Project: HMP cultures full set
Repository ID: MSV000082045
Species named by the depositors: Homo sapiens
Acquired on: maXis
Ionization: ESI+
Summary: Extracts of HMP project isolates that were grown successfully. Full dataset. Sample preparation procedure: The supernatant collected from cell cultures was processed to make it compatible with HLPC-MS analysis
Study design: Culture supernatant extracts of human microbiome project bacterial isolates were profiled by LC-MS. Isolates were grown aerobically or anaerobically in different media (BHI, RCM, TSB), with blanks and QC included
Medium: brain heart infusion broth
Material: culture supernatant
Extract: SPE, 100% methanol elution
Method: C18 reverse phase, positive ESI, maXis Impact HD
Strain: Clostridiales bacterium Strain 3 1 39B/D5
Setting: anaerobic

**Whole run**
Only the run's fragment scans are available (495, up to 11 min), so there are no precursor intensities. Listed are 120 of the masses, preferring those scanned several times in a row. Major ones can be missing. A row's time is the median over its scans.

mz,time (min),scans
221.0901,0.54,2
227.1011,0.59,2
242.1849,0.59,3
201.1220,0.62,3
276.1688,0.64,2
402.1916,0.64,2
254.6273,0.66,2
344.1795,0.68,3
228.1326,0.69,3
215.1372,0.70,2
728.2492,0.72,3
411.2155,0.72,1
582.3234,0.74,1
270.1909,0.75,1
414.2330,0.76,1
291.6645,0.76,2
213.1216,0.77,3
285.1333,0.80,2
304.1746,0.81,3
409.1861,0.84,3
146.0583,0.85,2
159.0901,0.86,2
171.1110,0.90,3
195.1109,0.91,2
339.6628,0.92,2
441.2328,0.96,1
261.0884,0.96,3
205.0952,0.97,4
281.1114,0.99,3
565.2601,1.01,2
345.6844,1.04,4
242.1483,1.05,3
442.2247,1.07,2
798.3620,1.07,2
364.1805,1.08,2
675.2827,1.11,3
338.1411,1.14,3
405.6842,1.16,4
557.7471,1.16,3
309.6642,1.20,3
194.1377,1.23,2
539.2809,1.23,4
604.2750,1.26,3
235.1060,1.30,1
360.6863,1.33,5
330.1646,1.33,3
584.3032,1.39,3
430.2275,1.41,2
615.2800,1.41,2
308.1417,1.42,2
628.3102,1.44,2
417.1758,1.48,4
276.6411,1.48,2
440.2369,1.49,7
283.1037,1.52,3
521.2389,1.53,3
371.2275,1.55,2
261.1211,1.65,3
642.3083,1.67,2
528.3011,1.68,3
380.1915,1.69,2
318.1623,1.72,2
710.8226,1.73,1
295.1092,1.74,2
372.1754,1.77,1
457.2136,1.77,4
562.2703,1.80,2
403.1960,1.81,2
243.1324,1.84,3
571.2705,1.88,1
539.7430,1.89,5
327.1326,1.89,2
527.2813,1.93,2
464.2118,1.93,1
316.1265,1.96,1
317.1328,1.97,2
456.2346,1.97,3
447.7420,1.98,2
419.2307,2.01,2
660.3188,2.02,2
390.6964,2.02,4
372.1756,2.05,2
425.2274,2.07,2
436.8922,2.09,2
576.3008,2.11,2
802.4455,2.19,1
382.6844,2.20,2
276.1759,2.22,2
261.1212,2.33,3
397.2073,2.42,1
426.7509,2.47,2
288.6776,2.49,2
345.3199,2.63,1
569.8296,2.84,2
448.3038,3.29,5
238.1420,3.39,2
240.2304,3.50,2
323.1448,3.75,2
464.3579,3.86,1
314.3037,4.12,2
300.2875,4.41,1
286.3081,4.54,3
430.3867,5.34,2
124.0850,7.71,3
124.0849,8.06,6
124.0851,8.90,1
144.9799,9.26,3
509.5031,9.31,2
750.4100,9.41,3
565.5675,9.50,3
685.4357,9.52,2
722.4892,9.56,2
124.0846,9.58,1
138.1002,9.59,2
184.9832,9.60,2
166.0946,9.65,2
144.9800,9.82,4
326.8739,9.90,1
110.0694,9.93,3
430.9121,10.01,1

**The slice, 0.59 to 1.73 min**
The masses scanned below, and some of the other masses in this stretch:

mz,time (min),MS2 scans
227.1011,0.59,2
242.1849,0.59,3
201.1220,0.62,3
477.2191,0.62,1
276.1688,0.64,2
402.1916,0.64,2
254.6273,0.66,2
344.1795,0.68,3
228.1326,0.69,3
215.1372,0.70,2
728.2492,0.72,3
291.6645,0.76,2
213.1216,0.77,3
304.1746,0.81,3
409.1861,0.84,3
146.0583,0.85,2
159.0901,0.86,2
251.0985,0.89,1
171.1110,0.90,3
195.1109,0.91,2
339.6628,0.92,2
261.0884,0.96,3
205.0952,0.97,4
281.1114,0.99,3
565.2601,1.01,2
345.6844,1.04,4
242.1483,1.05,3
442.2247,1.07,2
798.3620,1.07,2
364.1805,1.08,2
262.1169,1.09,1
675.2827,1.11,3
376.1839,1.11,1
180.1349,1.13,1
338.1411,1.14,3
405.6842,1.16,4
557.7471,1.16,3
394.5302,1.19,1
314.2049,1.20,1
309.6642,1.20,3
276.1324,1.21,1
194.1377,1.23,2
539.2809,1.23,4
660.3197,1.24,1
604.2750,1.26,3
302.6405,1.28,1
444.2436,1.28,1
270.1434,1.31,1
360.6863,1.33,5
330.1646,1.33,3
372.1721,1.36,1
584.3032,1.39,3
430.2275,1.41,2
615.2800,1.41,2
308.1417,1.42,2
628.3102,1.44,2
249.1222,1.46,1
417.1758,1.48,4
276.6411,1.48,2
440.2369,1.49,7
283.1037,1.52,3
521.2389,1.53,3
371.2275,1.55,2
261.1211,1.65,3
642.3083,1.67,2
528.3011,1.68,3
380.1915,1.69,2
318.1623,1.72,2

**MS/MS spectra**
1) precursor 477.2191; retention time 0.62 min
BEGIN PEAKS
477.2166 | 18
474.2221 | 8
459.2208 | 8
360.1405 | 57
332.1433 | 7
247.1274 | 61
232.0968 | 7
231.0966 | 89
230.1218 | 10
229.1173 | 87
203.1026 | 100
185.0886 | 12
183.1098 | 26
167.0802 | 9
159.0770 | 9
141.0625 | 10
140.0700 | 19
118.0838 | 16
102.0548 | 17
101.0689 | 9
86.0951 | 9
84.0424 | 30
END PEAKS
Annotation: C19H33N4O10+; most likely C19H32N4O10 as [M+H]+. No structure assigned. Likely class: Polypeptides.
Chance of each structure for C19H32N4O10 [M+H]+:
CC(C)C(NC(=O)C(CCC(=O)O)NC(=O)C(CCC(=O)O)NC(=O)C(N)C(C)O)C(=O)O (in silico): 16%
not listed: 84%
Annotated peaks:
86.0951 = C5H12N+
102.0548 = C4H8NO2+
140.0700 = C7H10NO2+
159.0770 = C6H11N2O3+
167.0802 = C8H11N2O2+
203.1026 = C8H15N2O4+
229.1173 = C10H17N2O4+
231.0966 = C9H15N2O5+
232.0968 = C13H14NO3+
247.1274 = C10H19N2O5+
332.1433 = C13H22N3O7+
360.1405 = C14H22N3O8+
477.2166 = C19H33N4O10+ (precursor)

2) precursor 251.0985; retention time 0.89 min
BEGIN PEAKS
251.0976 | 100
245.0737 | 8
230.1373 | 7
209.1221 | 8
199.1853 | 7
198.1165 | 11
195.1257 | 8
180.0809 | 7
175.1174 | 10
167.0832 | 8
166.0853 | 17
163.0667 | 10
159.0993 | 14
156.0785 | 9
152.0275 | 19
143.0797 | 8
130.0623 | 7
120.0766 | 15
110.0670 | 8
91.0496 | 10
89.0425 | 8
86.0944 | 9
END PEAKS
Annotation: Ion formula probably C10H16N2NaO4+. This ion alone may not settle the call.

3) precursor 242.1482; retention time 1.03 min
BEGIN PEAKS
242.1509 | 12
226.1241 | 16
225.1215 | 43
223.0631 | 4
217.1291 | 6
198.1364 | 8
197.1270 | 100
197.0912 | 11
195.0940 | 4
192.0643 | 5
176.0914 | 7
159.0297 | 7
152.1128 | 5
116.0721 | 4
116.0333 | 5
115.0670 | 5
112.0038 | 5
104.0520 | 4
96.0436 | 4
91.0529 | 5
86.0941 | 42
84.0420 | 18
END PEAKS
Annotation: C11H20N3O3+; most likely C11H19N3O3 as [M+H]+. No structure assigned. A better scan would help confirm this.
Chance of each structure for C11H19N3O3 [M+H]+:
CC(C)CC1NC(=O)C(CCC(N)=O)NC1=O: 7%
CC1CC(=O)N(N(C)C(C(N)=O)C(C)C)C1=O: 4%
not listed: 89%
Annotated peaks:
91.0529 = C7H7+
96.0436 = C5H6NO+
112.0038 = C4H2NO3+
116.0333 = C4H6NO3+
197.0912 = C9H13N2O3+
197.1270 = C10H17N2O2+
225.1215 = C11H17N2O3+
242.1509 = C11H20N3O3+ (precursor)

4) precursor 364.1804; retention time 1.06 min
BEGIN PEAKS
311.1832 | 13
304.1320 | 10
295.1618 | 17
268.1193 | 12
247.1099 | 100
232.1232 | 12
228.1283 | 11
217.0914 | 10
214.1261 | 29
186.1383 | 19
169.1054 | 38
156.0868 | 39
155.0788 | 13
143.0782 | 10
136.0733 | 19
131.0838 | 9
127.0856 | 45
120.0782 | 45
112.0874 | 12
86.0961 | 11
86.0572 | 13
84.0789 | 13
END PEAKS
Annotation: Fragments with one fitting formula: 86.0961 C5H12N+. No formula scored well. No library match.

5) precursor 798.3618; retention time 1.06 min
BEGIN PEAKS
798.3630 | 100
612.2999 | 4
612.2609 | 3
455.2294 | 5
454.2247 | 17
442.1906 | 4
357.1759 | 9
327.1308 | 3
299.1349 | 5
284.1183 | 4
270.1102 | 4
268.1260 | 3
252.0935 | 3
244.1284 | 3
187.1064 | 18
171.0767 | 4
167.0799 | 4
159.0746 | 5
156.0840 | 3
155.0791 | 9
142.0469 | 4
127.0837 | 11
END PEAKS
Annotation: C33H52N9O14+; most likely C33H51N9O14 as [M+H]+. No structure assigned.
Annotated peaks:
171.0767 = C7H11N2O3+
187.1064 = C8H15N2O3+
798.3630 = C33H52N9O14+ (precursor)

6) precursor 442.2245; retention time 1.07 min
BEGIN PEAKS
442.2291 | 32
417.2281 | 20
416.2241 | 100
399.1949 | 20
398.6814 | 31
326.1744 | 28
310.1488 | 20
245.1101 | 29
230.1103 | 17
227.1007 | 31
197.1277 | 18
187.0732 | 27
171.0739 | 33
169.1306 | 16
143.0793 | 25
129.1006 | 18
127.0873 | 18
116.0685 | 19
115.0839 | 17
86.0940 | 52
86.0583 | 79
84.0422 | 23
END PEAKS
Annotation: Fragments with one fitting formula: 127.0873 C6H11N2O+. No formula scored well. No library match.

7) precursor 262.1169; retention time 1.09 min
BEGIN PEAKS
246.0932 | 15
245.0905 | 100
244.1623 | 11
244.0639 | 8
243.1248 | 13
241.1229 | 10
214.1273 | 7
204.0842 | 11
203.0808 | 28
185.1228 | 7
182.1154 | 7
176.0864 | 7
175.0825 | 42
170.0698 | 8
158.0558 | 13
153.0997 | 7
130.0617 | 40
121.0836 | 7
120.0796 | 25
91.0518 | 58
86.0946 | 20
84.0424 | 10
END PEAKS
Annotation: C13H16N3O3+; most likely C13H15N3O3 as [M+H]+. No structure assigned.
Annotated peaks:
120.0796 = C8H10N+
130.0617 = C4H8N3O2+
158.0558 = C5H8N3O3+
170.0698 = C10H8N3+
203.0808 = C11H11N2O2+
245.0905 = C13H13N2O3+

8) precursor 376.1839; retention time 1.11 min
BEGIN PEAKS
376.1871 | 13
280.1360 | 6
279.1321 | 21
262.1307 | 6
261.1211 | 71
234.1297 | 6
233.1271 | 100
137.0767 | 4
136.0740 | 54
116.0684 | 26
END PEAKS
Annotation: [M+H]+ of C19H25N3O5; probably Pro-Tyr-Pro, O=C(NC(Cc1ccc(O)cc1)C(=O)N1CCCC1C(=O)O)C1CCCN1 or a near isomer.
Annotated peaks:
233.1271 = C13H17N2O2+
261.1211 = C14H17N2O3+
279.1321 = C14H19N2O4+
376.1871 = C19H26N3O5+ (precursor)

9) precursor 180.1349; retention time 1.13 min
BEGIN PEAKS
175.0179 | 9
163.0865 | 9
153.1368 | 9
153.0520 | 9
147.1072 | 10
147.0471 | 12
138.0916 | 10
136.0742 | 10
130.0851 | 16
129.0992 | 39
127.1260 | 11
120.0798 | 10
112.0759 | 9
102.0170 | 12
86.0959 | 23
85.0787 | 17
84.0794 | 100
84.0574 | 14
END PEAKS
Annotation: Fragments with one fitting formula: 86.0959 C5H12N+, 84.0794 C5H10N+. Often a marker: 86.0959 (leucine or isoleucine immonium), 84.0794 (lysine or pipecolate immonium); isomers are possible. No formula scored well. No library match.

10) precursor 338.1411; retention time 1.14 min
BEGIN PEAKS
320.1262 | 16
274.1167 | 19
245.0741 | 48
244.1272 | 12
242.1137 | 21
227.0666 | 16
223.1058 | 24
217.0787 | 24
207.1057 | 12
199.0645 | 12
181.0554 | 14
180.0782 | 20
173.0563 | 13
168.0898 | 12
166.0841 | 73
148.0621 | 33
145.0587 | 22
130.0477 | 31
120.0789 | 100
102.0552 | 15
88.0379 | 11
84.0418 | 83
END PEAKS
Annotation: Fragments with one fitting formula: 102.0552 C4H8NO2+, 88.0379 C3H6NO2+. No formula scored well. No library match.

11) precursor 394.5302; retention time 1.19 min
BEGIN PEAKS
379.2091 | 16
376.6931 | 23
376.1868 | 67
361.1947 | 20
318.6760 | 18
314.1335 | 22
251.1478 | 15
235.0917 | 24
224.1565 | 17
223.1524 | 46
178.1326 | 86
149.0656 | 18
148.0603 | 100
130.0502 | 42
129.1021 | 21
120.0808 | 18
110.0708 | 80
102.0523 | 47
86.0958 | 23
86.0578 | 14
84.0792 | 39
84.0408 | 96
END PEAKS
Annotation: Fragments with one fitting formula: 130.0502 C5H8NO3+, 120.0808 C8H10N+, 86.0958 C5H12N+. Often a marker: 120.0808 (phenylalanine immonium), 86.0958 (leucine or isoleucine immonium); isomers are possible. No formula scored well. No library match.

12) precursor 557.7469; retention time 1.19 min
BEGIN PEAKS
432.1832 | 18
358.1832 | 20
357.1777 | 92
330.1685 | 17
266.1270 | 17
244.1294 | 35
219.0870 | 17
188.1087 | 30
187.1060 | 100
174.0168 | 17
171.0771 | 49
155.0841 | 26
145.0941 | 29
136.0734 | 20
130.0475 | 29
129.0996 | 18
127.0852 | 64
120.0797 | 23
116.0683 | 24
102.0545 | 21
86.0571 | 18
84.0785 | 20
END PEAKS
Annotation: Fragments with one fitting formula: 102.0545 C4H8NO2+. No formula scored well. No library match.

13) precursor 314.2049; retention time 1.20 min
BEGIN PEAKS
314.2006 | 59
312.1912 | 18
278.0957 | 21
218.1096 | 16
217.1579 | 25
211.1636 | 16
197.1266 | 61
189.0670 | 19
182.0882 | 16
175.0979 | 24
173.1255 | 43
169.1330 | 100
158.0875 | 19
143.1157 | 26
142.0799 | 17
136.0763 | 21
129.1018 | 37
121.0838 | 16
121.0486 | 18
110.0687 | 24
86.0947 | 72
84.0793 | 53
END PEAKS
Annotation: Fragments with one fitting formula: 84.0793 C5H10N+. Often a marker: 84.0793 (lysine or pipecolate immonium); isomers are possible. No formula scored well. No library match.

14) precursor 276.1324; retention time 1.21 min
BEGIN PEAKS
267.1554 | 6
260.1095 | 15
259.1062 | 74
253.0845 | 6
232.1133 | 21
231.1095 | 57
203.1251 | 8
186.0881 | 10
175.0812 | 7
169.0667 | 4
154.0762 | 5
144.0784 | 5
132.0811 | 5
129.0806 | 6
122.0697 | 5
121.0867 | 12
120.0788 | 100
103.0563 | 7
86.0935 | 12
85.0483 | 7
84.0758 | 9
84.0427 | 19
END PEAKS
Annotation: C14H18N3O3+; most likely C14H17N3O3 as [M+H]+. No structure assigned. A better scan would help confirm this.
Annotated peaks:
121.0867 = C5H13O3+
122.0697 = C6H8N3+
132.0811 = C9H10N+
186.0881 = C7H12N3O3+
259.1062 = C14H15N2O3+

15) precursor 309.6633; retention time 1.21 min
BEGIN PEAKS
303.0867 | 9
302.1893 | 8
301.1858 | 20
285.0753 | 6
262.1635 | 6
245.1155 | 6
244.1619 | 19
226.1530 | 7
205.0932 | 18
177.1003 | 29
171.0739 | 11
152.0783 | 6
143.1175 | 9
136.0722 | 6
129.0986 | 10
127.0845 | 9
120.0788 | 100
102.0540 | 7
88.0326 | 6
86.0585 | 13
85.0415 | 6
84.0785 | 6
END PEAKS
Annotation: Fragments with one fitting formula: 102.0540 C4H8NO2+. No formula scored well. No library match.

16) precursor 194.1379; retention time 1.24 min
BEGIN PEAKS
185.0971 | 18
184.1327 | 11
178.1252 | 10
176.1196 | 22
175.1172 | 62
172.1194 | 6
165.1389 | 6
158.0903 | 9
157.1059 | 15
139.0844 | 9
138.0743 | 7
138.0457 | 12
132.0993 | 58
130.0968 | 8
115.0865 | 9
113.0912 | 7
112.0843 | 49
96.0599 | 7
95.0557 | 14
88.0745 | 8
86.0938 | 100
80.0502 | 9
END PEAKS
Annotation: Ion formula probably C8H20NO4+. A better scan would help confirm this. Some main peaks are unassigned, so the spectrum may be mixed.

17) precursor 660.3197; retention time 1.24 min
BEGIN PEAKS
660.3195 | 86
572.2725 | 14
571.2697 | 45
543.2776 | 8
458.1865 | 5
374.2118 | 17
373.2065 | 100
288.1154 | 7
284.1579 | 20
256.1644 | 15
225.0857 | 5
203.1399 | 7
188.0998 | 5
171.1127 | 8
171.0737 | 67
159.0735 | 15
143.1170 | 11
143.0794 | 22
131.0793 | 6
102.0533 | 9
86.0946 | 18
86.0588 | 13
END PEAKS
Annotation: Ion formula probably C27H46N7O12+.
Annotated peaks:
86.0588 = C4H8NO+
143.1170 = C7H15N2O+
171.0737 = C5H9N5O2+•
171.1127 = C8H15N2O2+
203.1399 = C9H19N2O3+
225.0857 = C10H13N2O4+
256.1644 = C12H22N3O3+
458.1865 = C18H28N5O9+
543.2776 = C23H39N6O9+
571.2697 = C24H39N6O10+
660.3195 = C27H46N7O12+ (precursor)

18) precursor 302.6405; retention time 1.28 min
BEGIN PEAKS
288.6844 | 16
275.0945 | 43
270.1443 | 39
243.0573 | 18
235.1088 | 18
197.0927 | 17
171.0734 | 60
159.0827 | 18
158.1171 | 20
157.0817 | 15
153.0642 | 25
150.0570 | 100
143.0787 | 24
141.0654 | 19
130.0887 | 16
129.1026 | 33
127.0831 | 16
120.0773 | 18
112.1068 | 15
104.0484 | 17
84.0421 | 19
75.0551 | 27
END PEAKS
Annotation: Fragments with one fitting formula: 75.0551 C2H7N2O+. No formula scored well. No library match.

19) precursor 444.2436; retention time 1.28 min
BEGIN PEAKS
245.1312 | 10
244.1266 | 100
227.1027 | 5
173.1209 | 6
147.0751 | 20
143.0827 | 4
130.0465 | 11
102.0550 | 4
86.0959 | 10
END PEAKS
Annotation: C19H34N5O7+; most likely C19H33N5O7 as [M+H]+. No structure assigned. A better scan would help confirm this.
Annotated peaks:
86.0959 = C5H12N+
102.0550 = C4H8NO2+
147.0751 = C5H11N2O3+
227.1027 = C10H15N2O4+
244.1266 = C10H18N3O4+

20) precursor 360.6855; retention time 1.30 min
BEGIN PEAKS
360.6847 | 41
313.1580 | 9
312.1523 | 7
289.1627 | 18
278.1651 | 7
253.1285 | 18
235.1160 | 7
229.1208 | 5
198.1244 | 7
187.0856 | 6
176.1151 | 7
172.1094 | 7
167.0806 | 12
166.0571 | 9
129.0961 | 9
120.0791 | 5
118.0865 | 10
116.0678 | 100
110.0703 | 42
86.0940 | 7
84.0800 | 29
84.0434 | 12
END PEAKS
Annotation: Fragments with one fitting formula: 118.0865 C5H12NO2+, 84.0800 C5H10N+. Often a marker: 84.0800 (lysine or pipecolate immonium); isomers are possible. No formula scored well. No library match.

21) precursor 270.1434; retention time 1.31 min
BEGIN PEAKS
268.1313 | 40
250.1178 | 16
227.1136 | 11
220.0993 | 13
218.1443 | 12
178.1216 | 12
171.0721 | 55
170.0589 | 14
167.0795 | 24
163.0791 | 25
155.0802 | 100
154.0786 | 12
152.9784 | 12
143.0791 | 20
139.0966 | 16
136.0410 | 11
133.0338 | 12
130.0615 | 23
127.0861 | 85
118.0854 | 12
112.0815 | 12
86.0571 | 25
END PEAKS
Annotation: Ion formula probably C12H20N3O4+. A better scan would help confirm this.

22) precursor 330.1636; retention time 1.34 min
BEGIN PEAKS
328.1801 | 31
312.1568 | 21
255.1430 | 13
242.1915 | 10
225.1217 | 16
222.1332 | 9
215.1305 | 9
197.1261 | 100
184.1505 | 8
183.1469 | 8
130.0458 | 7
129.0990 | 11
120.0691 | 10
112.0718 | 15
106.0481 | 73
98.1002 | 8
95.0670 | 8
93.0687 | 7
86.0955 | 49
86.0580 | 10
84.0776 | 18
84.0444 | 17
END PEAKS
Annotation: Ion formula probably C14H24N3O6+. A better scan would help confirm this.

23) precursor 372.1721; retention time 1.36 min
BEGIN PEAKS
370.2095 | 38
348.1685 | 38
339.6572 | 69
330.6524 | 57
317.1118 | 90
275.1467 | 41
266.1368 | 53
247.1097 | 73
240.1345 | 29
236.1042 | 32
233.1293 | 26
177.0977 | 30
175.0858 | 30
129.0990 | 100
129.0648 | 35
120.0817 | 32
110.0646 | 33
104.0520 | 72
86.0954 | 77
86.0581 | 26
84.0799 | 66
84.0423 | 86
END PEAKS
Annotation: Fragments with one fitting formula: 86.0954 C5H12N+, 84.0799 C5H10N+. Often a marker: 86.0954 (leucine or isoleucine immonium), 84.0799 (lysine or pipecolate immonium); isomers are possible. No formula scored well. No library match.

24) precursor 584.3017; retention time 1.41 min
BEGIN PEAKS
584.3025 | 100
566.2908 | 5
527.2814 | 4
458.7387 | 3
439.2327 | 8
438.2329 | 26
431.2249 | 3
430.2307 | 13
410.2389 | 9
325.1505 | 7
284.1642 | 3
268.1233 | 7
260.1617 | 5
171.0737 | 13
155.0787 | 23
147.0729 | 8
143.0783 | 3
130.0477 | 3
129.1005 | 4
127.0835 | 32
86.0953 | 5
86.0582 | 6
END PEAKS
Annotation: C25H42N7O9+; most likely C25H41N7O9 as [M+H]+. No structure assigned.
Annotated peaks:
86.0953 = C5H12N+
155.0787 = C5H9N5O+•
171.0737 = C5H9N5O2+•
268.1233 = C7H18N5O6+
284.1642 = C18H22NO2+
438.2329 = C20H32N5O6+
527.2814 = C23H39N6O8+
566.2908 = C25H40N7O8+
584.3025 = C25H42N7O9+ (precursor)

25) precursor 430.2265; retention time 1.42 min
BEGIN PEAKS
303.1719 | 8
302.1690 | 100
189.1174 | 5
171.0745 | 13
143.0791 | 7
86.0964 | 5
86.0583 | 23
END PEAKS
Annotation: C18H32N5O7+; most likely C18H31N5O7 as [M+H]+. No structure assigned. A better scan would help confirm this.
Annotated peaks:
86.0964 = C5H12N+
171.0745 = C5H9N5O2+•
302.1690 = C13H24N3O5+

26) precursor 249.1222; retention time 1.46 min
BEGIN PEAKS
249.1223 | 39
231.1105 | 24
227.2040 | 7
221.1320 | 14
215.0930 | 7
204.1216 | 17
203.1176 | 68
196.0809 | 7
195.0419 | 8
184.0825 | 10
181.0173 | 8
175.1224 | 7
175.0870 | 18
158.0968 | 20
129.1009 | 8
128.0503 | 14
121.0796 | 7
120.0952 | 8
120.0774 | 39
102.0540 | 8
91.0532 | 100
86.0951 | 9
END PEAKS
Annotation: Ion formula probably C13H17N2O3+.
Annotated peaks:
86.0951 = C5H12N+
91.0532 = C7H7+
102.0540 = C4H8NO2+
128.0503 = C9H6N+
129.1009 = C6H13N2O+
158.0968 = C11H12N+
175.0870 = C10H11N2O+
175.1224 = C11H15N2+
203.1176 = C12H15N2O+
231.1105 = C13H15N2O2+
249.1223 = C13H17N2O3+ (precursor)

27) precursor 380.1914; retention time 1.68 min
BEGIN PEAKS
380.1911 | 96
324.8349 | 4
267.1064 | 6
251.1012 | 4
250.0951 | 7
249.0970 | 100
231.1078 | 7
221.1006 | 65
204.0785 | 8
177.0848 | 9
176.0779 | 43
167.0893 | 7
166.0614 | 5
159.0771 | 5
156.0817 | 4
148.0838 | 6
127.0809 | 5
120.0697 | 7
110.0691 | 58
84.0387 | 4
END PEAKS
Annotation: Composition C17H26N5O5+; not identified further. Likely class: Polypeptides.
Annotated peaks:
159.0771 = C6H11N2O3+
166.0614 = C7H8N3O2+
231.1078 = C8H15N4O4+
249.0970 = C11H13N4O3+
250.0951 = C15H12N3O+
267.1064 = C11H15N4O4+
380.1911 = C17H26N5O5+ (precursor)

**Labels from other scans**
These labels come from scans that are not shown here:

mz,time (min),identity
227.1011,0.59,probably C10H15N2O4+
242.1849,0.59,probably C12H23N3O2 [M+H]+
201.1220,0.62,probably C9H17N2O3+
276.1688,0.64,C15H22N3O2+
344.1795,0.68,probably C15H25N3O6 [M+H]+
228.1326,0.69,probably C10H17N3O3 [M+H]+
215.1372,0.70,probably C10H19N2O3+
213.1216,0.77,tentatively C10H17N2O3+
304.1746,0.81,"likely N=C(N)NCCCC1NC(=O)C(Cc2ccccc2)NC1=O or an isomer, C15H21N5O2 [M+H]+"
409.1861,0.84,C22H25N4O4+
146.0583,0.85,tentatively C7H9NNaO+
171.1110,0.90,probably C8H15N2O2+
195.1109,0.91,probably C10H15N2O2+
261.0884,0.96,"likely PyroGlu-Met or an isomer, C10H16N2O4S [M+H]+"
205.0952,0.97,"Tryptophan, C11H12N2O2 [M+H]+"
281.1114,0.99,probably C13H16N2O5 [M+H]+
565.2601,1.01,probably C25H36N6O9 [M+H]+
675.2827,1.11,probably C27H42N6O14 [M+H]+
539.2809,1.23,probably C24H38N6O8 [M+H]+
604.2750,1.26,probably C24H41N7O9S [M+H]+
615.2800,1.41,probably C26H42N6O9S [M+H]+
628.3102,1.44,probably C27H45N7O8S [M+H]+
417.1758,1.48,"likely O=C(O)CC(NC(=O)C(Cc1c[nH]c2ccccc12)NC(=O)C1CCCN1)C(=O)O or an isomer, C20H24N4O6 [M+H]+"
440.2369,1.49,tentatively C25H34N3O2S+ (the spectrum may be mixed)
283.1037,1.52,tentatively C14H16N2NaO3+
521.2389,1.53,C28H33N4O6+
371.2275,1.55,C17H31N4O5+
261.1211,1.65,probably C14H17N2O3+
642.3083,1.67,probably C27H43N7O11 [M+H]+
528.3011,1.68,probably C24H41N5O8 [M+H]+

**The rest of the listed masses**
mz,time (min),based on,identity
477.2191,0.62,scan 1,probably C19H32N4O10 [M+H]+
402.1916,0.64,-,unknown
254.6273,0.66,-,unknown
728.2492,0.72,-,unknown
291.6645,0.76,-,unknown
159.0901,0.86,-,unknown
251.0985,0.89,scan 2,tentatively C10H16N2NaO4+
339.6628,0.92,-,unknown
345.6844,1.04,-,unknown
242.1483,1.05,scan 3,probably C11H19N3O3 [M+H]+
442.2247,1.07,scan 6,unknown
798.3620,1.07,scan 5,probably C33H51N9O14 [M+H]+
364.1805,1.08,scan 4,unknown
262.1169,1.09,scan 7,probably C13H15N3O3 [M+H]+
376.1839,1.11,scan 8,"likely Pro-Tyr-Pro or an isomer, C19H25N3O5 [M+H]+"
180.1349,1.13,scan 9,unknown
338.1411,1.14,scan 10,unknown
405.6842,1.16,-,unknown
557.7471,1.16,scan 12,unknown
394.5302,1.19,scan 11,unknown
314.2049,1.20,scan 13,unknown
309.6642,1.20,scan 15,unknown
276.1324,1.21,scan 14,probably C14H17N3O3 [M+H]+
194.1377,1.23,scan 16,tentatively C8H20NO4+ (the spectrum may be mixed)
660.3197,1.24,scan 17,tentatively C27H46N7O12+
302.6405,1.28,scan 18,unknown
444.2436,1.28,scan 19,probably C19H33N5O7 [M+H]+
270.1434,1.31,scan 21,tentatively C12H20N3O4+
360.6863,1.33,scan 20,unknown
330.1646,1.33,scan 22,tentatively C14H24N3O6+
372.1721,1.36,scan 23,unknown
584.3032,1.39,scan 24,probably C25H41N7O9 [M+H]+
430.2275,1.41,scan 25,probably C18H31N5O7 [M+H]+
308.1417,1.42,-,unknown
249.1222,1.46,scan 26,tentatively C13H17N2O3+
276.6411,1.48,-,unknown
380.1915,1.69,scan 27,C17H26N5O5+
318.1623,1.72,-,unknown